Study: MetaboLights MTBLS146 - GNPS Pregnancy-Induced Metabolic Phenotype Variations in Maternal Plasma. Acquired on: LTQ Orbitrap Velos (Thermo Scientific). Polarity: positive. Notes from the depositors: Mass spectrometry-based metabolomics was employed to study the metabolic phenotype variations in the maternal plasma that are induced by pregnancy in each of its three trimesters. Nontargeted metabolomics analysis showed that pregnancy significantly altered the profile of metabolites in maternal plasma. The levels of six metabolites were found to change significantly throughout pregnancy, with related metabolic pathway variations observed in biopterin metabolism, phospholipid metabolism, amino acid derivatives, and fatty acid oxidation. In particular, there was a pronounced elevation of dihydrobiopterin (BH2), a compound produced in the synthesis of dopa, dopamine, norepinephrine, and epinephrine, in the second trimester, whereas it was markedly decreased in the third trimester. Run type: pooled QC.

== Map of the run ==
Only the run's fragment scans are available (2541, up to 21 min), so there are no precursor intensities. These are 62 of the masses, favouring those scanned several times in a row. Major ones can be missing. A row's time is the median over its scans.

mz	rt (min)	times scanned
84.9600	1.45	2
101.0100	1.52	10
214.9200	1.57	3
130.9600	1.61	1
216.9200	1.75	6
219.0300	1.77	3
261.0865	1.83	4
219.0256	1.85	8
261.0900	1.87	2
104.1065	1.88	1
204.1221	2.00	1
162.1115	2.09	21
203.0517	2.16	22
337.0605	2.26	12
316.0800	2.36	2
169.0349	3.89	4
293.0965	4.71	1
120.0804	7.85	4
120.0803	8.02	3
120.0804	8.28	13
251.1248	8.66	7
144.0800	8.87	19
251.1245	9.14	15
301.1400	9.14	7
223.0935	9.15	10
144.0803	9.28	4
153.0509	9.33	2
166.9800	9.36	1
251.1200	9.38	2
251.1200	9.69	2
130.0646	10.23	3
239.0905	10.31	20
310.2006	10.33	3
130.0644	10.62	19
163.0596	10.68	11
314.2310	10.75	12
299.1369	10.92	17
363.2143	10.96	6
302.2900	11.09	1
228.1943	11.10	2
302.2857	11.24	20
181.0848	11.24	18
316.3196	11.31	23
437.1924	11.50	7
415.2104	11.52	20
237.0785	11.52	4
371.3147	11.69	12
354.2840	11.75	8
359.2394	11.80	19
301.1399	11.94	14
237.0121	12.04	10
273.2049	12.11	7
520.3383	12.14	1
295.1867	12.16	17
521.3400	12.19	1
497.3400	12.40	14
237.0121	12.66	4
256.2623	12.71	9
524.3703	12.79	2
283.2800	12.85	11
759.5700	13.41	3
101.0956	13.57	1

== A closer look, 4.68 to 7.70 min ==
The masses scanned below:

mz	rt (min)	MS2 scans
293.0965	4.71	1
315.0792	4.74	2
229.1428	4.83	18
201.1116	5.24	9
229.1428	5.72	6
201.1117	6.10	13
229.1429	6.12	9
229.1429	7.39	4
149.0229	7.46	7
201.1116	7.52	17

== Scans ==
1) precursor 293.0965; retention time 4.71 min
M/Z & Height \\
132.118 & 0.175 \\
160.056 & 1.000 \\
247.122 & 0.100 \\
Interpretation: Best ion formula, uncertain: C10H17N2O8+. Another ion of the same compound would help confirm this. Much of the strong signal is not assigned to this ion.

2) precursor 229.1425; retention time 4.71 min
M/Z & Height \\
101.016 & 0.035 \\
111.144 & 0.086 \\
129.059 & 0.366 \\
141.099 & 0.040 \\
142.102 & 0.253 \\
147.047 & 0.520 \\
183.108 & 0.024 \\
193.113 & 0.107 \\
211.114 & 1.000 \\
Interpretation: Best ion formula, uncertain: C12H21O4+. A better scan would help confirm this. Much of the strong signal is not assigned to this ion.

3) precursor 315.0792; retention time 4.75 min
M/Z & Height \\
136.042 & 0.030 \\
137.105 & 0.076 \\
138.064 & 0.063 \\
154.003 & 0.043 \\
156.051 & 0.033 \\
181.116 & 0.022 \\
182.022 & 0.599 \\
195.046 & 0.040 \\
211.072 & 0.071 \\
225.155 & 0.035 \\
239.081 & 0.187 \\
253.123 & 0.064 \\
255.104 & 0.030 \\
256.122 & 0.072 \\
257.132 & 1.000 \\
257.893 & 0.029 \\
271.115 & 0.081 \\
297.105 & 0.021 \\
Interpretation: Best ion formula, uncertain: C10H16N2NaO8+. A better scan would help confirm this. Much of the strong signal is not assigned to this ion.

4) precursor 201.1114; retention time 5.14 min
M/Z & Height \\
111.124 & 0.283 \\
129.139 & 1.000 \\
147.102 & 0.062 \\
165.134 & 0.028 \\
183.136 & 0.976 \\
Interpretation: Best ion formula, uncertain: C10H17O4+. A better scan would help confirm this. Much of the strong signal is not assigned to this ion.

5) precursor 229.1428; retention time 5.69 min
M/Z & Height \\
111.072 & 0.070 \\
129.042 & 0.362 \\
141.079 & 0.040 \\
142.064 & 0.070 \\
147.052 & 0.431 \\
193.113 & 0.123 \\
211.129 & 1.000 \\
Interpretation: The ion is C12H21O4+. A better scan would help confirm this.

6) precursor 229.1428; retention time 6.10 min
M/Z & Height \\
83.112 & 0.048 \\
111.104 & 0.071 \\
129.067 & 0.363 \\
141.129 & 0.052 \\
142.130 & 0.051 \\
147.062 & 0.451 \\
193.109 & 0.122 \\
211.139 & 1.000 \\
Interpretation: Best ion formula, uncertain: C12H21O4+. A better scan would help confirm this. Much of the strong signal is not assigned to this ion.

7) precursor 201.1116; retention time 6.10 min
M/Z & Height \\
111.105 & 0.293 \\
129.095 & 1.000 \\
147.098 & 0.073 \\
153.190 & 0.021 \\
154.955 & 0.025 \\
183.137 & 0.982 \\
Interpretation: Best ion formula, uncertain: C10H17O4+. A better scan would help confirm this. Much of the strong signal is not assigned to this ion.

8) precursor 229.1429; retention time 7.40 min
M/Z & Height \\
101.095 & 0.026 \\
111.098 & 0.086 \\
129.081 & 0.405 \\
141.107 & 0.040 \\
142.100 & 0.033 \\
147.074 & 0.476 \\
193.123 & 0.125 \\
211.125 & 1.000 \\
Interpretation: Best ion formula, uncertain: C12H21O4+. Much of the strong signal is not assigned to this ion.

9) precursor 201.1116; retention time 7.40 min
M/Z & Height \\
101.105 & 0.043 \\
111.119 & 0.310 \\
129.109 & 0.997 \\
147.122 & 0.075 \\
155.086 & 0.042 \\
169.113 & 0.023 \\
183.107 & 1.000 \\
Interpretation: Best ion formula, uncertain: C10H17O4+. A better scan would help confirm this. Much of the strong signal is not assigned to this ion.

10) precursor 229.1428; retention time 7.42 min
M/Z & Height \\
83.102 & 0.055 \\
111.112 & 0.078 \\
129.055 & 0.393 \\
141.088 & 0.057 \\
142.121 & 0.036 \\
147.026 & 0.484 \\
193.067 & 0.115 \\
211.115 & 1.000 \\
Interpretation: Best ion formula, uncertain: C12H21O4+. A better scan would help confirm this. Much of the strong signal is not assigned to this ion.

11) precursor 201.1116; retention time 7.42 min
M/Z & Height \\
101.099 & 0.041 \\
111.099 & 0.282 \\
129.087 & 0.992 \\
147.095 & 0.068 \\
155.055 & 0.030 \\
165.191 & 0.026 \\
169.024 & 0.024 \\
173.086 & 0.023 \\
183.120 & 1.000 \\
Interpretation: Best ion formula, uncertain: C10H17O4+. A better scan would help confirm this. Much of the strong signal is not assigned to this ion.

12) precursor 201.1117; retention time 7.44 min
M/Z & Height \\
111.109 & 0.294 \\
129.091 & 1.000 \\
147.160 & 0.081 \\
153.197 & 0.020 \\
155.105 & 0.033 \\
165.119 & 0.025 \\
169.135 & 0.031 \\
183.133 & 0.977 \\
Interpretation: Best ion formula, uncertain: C10H17O4+. A better scan would help confirm this. Much of the strong signal is not assigned to this ion.

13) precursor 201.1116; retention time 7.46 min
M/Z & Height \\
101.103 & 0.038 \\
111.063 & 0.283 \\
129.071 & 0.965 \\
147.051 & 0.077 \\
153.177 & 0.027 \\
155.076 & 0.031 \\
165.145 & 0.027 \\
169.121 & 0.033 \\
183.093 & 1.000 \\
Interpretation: Best ion formula, uncertain: C10H17O4+. A better scan would help confirm this. Much of the strong signal is not assigned to this ion.

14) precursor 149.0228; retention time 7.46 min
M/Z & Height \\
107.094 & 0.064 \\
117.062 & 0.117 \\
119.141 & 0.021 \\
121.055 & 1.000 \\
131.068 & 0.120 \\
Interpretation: Best ion formula, uncertain: C8H5O3+. A better scan would help confirm this. Much of the strong signal is not assigned to this ion.

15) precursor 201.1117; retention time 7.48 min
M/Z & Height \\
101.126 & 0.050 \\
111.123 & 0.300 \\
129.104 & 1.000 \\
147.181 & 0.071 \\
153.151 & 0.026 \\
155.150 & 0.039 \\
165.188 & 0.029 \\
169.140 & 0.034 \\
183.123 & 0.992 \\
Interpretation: Best ion formula, uncertain: C10H17O4+. A better scan would help confirm this. Much of the strong signal is not assigned to this ion.

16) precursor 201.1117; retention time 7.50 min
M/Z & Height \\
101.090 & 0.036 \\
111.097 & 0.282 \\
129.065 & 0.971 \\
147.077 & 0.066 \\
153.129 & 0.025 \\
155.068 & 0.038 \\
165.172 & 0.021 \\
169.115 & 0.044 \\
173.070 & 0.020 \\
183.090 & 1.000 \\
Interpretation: Best ion formula, uncertain: C10H17O4+. A better scan would help confirm this. Much of the strong signal is not assigned to this ion.

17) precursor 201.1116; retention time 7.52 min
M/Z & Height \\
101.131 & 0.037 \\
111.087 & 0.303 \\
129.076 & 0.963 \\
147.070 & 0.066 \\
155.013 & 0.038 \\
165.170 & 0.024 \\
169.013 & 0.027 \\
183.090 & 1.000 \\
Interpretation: Best ion formula, uncertain: C10H17O4+. A better scan would help confirm this. Much of the strong signal is not assigned to this ion.

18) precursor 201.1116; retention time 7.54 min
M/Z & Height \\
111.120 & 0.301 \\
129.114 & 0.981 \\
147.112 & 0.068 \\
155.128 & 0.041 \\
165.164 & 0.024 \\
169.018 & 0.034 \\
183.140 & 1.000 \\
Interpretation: Best ion formula, uncertain: C10H17O4+. A better scan would help confirm this. Much of the strong signal is not assigned to this ion.

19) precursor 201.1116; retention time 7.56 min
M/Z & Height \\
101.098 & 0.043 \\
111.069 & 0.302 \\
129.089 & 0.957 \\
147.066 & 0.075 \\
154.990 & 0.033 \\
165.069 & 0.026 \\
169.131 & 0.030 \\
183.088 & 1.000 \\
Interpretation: Best ion formula, uncertain: C10H17O4+. A better scan would help confirm this. Much of the strong signal is not assigned to this ion.

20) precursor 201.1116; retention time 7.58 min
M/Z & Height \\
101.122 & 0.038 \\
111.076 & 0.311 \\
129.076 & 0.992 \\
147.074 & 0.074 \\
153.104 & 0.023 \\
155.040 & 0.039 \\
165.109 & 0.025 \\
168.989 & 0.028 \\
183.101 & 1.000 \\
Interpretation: Best ion formula, uncertain: C10H17O4+. A better scan would help confirm this. Much of the strong signal is not assigned to this ion.

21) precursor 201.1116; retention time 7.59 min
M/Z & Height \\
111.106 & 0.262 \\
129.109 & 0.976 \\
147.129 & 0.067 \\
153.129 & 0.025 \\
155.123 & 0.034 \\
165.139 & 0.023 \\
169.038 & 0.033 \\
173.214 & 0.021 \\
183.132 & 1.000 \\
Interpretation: Best ion formula, uncertain: C10H17O4+. A better scan would help confirm this. Much of the strong signal is not assigned to this ion.

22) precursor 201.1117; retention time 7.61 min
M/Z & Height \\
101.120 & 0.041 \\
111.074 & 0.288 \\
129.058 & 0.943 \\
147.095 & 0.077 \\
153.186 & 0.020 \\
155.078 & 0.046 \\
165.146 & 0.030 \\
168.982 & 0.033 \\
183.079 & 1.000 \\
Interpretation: Best ion formula, uncertain: C10H17O4+. A better scan would help confirm this. Much of the strong signal is not assigned to this ion.

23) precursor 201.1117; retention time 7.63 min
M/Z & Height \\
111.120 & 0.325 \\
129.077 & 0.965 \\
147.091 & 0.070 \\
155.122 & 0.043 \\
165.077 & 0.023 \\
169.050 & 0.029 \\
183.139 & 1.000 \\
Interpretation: Best ion formula, uncertain: C10H17O4+. A better scan would help confirm this. Much of the strong signal is not assigned to this ion.

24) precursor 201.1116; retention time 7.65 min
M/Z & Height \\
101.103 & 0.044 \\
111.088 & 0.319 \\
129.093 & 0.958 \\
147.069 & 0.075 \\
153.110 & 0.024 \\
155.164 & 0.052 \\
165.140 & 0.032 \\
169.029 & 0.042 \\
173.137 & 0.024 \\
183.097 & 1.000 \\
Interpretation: Best ion formula, uncertain: C10H17O4+. A better scan would help confirm this. Much of the strong signal is not assigned to this ion.

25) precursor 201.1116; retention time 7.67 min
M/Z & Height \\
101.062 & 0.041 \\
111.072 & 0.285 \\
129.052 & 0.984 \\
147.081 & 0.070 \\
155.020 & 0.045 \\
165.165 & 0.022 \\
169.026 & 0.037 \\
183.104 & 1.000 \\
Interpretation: Best ion formula, uncertain: C10H17O4+. A better scan would help confirm this. Much of the strong signal is not assigned to this ion.

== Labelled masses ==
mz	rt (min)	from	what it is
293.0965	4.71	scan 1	tentatively C10H17N2O8+ (the spectrum may be mixed)
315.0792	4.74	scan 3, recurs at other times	tentatively C10H16N2NaO8+ (the spectrum may be mixed) (perhaps background, or a peak's tail)
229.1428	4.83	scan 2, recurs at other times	tentatively C12H21O4+ (the spectrum may be mixed) (perhaps background, or a peak's tail)
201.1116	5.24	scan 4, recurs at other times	tentatively C10H17O4+ (the spectrum may be mixed) (perhaps background, or a peak's tail)
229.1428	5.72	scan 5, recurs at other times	probably C12H21O4+ (perhaps background, or a peak's tail)
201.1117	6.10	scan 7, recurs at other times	tentatively C10H17O4+ (the spectrum may be mixed) (perhaps background, or a peak's tail)
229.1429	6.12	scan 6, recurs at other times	tentatively C12H21O4+ (the spectrum may be mixed) (perhaps background, or a peak's tail)
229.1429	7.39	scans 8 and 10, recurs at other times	tentatively C12H21O4+ (the spectrum may be mixed) (perhaps background, or a peak's tail)
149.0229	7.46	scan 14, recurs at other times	tentatively C8H5O3+ (the spectrum may be mixed) (perhaps background, or a peak's tail)
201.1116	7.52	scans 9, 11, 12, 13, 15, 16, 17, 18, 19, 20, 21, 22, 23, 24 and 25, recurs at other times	tentatively C10H17O4+ (the spectrum may be mixed) (perhaps background, or a peak's tail)